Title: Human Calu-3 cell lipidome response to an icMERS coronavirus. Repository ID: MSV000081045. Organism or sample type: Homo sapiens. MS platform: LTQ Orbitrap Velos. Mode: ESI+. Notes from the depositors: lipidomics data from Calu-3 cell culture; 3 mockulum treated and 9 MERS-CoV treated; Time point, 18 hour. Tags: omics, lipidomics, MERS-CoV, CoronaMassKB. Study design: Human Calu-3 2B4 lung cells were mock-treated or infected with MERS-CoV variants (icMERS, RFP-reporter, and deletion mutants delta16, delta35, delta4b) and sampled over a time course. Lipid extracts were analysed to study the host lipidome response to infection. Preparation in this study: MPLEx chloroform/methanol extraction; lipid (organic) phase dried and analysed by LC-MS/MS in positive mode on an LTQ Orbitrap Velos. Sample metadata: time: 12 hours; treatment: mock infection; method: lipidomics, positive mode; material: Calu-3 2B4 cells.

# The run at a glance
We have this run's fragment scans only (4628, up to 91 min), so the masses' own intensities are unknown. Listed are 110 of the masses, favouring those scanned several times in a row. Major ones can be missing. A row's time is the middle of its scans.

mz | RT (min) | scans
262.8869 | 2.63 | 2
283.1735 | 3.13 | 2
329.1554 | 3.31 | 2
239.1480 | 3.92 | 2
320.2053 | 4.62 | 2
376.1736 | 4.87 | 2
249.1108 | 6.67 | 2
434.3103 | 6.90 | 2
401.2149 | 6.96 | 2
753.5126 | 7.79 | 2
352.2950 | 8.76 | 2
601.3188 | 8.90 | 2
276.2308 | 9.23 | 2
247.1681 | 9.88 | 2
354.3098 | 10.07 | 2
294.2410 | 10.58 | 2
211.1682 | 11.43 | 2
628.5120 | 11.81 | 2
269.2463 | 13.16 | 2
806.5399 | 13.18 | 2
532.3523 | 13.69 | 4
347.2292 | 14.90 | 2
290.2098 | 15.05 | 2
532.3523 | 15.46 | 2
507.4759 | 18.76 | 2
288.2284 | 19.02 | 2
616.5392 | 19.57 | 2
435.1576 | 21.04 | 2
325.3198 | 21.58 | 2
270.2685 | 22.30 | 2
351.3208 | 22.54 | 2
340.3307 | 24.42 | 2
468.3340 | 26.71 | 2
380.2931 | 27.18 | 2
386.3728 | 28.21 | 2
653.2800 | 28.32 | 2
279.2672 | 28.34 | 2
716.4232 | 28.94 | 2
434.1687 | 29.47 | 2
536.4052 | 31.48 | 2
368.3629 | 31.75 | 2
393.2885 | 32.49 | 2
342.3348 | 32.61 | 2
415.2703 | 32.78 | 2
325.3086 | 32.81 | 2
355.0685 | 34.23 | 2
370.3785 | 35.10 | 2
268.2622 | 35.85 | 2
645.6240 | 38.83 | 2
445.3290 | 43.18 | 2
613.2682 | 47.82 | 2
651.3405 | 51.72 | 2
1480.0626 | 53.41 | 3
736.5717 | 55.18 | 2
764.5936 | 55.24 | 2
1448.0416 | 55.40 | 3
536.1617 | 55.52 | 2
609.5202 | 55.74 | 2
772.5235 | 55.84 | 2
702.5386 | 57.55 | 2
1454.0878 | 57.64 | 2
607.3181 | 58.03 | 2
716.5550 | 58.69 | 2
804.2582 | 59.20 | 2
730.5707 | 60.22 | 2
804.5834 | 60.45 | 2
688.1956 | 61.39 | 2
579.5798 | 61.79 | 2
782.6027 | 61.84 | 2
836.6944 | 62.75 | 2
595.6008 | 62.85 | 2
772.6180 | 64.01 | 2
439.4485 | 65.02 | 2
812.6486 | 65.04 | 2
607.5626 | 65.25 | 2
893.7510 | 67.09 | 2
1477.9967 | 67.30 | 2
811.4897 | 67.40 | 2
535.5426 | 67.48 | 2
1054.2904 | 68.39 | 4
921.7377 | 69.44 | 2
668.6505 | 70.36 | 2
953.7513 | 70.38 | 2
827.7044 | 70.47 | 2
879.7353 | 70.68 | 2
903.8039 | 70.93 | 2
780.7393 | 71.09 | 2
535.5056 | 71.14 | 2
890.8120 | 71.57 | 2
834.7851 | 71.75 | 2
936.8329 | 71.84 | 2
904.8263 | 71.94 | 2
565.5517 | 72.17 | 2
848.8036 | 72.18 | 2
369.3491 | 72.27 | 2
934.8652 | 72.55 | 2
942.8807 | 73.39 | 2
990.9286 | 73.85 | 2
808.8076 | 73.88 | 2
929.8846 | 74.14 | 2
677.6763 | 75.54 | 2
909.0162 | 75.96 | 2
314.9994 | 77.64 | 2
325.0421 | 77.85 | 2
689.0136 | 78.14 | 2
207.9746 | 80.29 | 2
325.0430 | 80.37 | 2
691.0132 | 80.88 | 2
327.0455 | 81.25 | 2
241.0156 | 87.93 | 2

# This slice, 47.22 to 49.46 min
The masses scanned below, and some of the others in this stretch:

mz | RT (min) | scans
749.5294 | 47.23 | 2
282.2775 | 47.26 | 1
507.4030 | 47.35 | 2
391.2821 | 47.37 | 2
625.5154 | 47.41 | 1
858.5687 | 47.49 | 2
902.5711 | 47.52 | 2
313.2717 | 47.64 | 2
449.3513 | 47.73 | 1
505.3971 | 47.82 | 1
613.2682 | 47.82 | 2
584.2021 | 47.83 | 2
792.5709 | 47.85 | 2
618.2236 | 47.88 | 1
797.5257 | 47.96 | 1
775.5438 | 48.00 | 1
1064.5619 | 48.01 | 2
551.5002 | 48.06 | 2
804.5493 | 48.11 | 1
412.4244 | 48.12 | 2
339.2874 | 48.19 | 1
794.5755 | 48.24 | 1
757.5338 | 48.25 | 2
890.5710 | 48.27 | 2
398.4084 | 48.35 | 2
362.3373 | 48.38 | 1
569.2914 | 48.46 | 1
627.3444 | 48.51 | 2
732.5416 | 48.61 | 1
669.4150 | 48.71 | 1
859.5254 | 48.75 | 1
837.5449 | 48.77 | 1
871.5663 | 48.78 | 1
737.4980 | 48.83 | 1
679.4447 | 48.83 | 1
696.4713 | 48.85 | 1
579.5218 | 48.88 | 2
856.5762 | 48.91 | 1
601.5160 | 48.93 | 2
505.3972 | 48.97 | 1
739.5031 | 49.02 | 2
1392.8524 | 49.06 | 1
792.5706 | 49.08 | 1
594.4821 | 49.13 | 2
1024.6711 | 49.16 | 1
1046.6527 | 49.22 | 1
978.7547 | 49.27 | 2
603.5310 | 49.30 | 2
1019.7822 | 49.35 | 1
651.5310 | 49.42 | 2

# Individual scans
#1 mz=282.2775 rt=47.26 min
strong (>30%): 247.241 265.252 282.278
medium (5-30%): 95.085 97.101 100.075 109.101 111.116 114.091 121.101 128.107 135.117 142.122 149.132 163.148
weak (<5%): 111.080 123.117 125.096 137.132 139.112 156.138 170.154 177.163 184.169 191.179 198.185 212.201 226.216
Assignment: A weak lead: FA 18:1 amide, C18H35NO, [M+H]+. Confidence 0.61.
Peak assignments: m/z 282.278 precursor; m/z 265.252 C18H33O+ (loss of NH3); m/z 247.241 C18H31+ (loss of H2O + NH3); m/z 226.216 C14H28NO+ (loss of C4H8); m/z 212.201 C13H26NO+ (loss of C5H10); m/z 198.185 C12H24NO+ (loss of C6H12); m/z 184.169 C11H22NO+ (loss of C7H14); m/z 170.154 C10H20NO+ (loss of C8H16); m/z 156.138 C9H18NO+ (loss of C9H18); m/z 149.132 C11H17+; m/z 142.122 C8H16NO+ (loss of C10H20); m/z 139.112 C9H15O+ (loss of C9H21N); m/z 137.132 C10H17+ (loss of C8H19NO); m/z 135.117 C10H15+; m/z 128.107 C7H14NO+ (loss of C11H22); m/z 125.096 C8H13O+ (loss of C10H23N); m/z 123.117 C9H15+ (loss of C9H21NO); m/z 121.101 C9H13+; m/z 114.091 C6H12NO+ (loss of C12H24); m/z 111.116 C8H15+ (loss of C10H21NO); m/z 111.080 C7H11O+ (loss of C11H25N); m/z 109.101 C8H13+ (loss of C10H23NO); m/z 100.075 C5H10NO+ (loss of C13H26); m/z 97.101 C7H13+ (loss of C11H23NO); m/z 95.085 C7H11+ (loss of C11H25NO)

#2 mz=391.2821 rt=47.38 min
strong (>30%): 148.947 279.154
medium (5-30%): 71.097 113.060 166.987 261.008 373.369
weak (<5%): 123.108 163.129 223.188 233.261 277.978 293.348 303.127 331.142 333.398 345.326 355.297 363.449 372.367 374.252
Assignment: Best ion formula, uncertain: C24H39O4+. Much of the strong signal is not assigned to this ion.

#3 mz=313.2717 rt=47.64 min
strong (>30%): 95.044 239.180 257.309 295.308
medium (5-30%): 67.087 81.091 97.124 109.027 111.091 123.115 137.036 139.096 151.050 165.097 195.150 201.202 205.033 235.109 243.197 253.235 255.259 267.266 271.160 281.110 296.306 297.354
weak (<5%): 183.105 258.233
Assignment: Ion formula C19H37O3+; adduct and structure open. A better scan would help confirm this.

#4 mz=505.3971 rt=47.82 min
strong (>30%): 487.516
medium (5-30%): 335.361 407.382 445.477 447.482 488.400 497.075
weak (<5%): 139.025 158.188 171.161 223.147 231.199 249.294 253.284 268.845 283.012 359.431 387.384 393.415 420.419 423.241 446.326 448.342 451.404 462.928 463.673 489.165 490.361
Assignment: Best ion formula, uncertain: C30H53N2O4+. A better scan would help confirm this.

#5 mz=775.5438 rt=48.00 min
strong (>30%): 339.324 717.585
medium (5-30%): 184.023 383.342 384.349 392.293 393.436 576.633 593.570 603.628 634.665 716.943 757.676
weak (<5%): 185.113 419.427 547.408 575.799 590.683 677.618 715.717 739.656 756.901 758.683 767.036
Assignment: Best ion formula, uncertain: C42H80O10P+. A better scan would help confirm this. Much of the strong signal is not assigned to this ion.

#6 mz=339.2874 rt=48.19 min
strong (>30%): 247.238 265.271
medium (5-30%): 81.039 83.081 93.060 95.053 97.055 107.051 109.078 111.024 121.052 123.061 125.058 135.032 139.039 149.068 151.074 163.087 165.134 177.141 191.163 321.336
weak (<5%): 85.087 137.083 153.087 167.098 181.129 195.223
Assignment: Ion formula C21H39O3+; adduct and structure open. A better scan would help confirm this. Much of the strong signal is not assigned to this ion.

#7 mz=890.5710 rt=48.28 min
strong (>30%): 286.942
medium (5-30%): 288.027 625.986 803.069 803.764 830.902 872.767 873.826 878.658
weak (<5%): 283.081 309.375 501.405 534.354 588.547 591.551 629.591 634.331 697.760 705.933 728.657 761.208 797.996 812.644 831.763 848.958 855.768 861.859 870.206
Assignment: Best ion formula, uncertain: C46H85NO13P+. Confidence 0.53.
Peak assignments: m/z 286.942 C5H4O12P+; m/z 283.081 C13H15O7+

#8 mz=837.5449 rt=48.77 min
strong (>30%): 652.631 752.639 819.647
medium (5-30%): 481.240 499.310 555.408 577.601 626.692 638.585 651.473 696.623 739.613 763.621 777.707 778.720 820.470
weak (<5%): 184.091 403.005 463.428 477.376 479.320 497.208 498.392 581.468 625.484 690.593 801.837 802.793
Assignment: Best ion formula, uncertain: C43H82O13P+. Another ion of the same compound would help confirm this. Much of the strong signal is not assigned to this ion.

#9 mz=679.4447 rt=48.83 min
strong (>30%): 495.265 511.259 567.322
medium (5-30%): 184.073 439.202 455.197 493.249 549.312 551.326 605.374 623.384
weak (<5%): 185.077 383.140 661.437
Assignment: Best ion formula, uncertain: C42H64O5P+. Confidence 0.53.
Ranked candidates for C42H63O5P [M+H]+: 0.14 CC(C)(C)c1ccc(OP(=O)(Oc2ccc(C(C)(C)C)cc2C(C)(C)C)Oc2ccc(C(C)(C)CO)cc2C(C)(C)C)c(C(C)(C)C)c1 (in silico); 0.86 something else
Peak assignments: m/z 661.437 C42H62O4P+ (loss of H2O); m/z 623.384 C38H56O5P+ (loss of C4H8); m/z 605.374 C38H54O4P+ (loss of C4H10O); m/z 567.322 C34H48O5P+ (loss of C8H16); m/z 551.326 C34H48O4P+ (loss of C8H16O); m/z 549.312 C34H46O4P+ (loss of C8H18O); m/z 511.259 C30H40O5P+ (loss of C12H24); m/z 495.265 C30H40O4P+ (loss of C12H24O); m/z 493.249 C30H38O4P+ (loss of C12H26O); m/z 455.197 C26H32O5P+; m/z 439.202 C26H32O4P+

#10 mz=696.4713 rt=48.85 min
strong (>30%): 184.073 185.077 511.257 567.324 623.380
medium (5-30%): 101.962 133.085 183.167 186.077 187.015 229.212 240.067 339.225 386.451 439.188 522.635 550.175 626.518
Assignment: Best ion formula, uncertain: C42H67NO5P+. A better scan would help confirm this.

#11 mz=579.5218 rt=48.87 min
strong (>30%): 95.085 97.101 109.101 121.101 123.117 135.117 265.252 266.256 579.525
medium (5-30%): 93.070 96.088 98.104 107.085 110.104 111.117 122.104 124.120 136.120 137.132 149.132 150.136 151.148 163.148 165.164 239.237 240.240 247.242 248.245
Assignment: Fragments with one fitting formula: 165.164 C12H21+, 163.148 C12H19+, 151.148 C11H19+, 149.132 C11H17+, 137.132 C10H17+, 135.117 C10H15+, 123.117 C9H15+, 121.101 C9H13+, 111.117 C8H15+, 109.101 C8H13+, 107.085 C8H11+, 97.101 C7H13+, 95.085 C7H11+, 93.070 C7H9+. Formula candidates: C39H67N2O+ 0.14. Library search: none.

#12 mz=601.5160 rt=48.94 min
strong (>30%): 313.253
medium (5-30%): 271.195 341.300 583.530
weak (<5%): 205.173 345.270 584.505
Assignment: Best ion formula, uncertain: C39H69O4+.
Peak assignments: m/z 313.253 C22H33O+

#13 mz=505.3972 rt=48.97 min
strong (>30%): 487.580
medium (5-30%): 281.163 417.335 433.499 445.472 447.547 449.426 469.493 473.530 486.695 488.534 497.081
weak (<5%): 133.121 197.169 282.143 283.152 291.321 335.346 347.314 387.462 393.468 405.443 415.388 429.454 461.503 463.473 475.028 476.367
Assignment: Reads as siloxane background ion. A better scan would help confirm this. Confidence 0.93.

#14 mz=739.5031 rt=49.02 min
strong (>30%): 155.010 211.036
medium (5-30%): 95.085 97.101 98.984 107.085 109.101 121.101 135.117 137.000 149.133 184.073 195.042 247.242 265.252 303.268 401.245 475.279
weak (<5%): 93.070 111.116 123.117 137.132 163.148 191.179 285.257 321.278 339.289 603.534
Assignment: Fragments with one fitting formula: 149.133 C11H17+, 135.117 C10H15+, 121.101 C9H13+, 109.101 C8H13+, 107.085 C8H11+, 97.101 C7H13+, 95.085 C7H11+. No confident formula. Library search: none.

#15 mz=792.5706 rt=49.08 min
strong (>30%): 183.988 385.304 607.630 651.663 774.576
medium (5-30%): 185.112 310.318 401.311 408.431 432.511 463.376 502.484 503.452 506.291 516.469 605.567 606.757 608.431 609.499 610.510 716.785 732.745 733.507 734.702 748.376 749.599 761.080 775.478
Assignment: Best ion formula, uncertain: C42H83NO10P+.

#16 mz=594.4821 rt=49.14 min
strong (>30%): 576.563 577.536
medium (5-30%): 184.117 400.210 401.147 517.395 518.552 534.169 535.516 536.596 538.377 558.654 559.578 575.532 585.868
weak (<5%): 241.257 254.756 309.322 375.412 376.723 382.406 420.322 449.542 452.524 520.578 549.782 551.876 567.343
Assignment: Ion formula C32H69NO6P+; adduct and structure open. A better scan would help confirm this.

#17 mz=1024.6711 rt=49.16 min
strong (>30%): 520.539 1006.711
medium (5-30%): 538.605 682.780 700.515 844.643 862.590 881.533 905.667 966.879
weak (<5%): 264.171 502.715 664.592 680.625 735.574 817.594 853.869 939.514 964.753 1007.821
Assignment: Best ion formula, uncertain: C52H98NO18+. A better scan would help confirm this. Much of the strong signal is not assigned to this ion.

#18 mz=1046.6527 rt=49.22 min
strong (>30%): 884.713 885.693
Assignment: Best ion formula, uncertain: C52H97NNaO18+. Another ion of the same compound would help confirm this.

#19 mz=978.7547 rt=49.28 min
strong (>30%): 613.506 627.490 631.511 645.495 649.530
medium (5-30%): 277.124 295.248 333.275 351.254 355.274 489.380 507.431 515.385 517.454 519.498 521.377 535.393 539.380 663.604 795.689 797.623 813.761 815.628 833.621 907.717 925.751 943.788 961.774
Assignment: Best ion formula, uncertain: C57H104NO11+. A better scan would help confirm this.

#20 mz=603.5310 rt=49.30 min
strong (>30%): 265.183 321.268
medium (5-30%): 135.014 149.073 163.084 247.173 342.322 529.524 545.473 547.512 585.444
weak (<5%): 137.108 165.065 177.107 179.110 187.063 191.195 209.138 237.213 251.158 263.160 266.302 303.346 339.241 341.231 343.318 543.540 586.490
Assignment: Ion formula C39H71O4+; adduct and structure open. A better scan would help confirm this.

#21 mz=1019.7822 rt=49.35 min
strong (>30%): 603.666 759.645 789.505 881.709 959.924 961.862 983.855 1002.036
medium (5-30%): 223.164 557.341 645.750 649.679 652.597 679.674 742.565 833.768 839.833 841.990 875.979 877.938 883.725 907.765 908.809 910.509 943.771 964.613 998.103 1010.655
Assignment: Best ion formula, uncertain: C59H107N2O11+. Another ion of the same compound would help confirm this.

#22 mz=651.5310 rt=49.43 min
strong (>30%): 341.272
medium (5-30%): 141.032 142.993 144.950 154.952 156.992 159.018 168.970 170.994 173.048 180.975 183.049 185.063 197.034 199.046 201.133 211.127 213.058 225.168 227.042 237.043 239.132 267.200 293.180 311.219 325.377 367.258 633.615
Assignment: Best ion formula, uncertain: C43H71O4+. A better scan would help confirm this. Much of the strong signal is not assigned to this ion.

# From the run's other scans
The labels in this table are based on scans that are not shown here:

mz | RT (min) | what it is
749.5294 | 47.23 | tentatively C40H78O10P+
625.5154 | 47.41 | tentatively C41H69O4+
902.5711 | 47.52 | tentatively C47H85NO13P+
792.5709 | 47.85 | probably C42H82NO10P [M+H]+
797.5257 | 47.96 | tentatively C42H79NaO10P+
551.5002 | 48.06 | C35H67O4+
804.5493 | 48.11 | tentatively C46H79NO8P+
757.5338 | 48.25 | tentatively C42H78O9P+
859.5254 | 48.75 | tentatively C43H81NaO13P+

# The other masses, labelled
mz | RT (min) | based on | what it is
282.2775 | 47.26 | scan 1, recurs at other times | tentatively FA 18:1 amide, C18H35NO [M+H]+, usually a lab contaminant (perhaps background, or a peak's tail)
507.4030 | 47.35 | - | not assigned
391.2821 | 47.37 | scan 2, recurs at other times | tentatively C24H39O4+ (the spectrum may be mixed) (perhaps background, or a peak's tail)
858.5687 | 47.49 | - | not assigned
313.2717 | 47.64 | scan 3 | probably C19H37O3+
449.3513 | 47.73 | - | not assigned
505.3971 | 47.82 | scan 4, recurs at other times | tentatively C30H53N2O4+ (perhaps background, or a peak's tail)
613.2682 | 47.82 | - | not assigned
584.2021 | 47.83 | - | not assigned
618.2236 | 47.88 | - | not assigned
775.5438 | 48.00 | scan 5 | tentatively C42H80O10P+ (the spectrum may be mixed)
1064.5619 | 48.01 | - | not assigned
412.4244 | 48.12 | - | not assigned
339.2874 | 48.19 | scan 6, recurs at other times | probably C21H39O3+ (the spectrum may be mixed) (perhaps background, or a peak's tail)
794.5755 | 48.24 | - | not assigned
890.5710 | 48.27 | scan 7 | tentatively C46H85NO13P+
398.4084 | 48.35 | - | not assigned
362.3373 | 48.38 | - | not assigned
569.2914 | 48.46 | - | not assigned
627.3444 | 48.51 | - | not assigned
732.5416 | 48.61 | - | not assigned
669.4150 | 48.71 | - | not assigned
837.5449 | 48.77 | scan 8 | tentatively C43H82O13P+ (the spectrum may be mixed)
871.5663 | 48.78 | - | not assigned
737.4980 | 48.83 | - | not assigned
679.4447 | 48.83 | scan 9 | tentatively C42H64O5P+
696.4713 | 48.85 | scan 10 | tentatively C42H67NO5P+
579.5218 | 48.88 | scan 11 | not assigned
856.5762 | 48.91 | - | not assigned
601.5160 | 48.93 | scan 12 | tentatively C39H69O4+
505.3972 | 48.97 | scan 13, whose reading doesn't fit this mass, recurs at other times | not assigned (perhaps background, or a peak's tail)
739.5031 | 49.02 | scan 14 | not assigned
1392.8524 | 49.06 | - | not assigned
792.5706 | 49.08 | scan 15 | tentatively C42H83NO10P+
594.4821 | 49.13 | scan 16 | probably C32H69NO6P+
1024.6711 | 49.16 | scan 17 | tentatively C52H98NO18+ (the spectrum may be mixed)
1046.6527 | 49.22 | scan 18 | tentatively C52H97NNaO18+
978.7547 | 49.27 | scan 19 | tentatively C57H104NO11+
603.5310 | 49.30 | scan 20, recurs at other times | probably C39H71O4+ (perhaps background, or a peak's tail)
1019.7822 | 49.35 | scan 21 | tentatively C59H107N2O11+
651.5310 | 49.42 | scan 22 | tentatively C43H71O4+ (the spectrum may be mixed)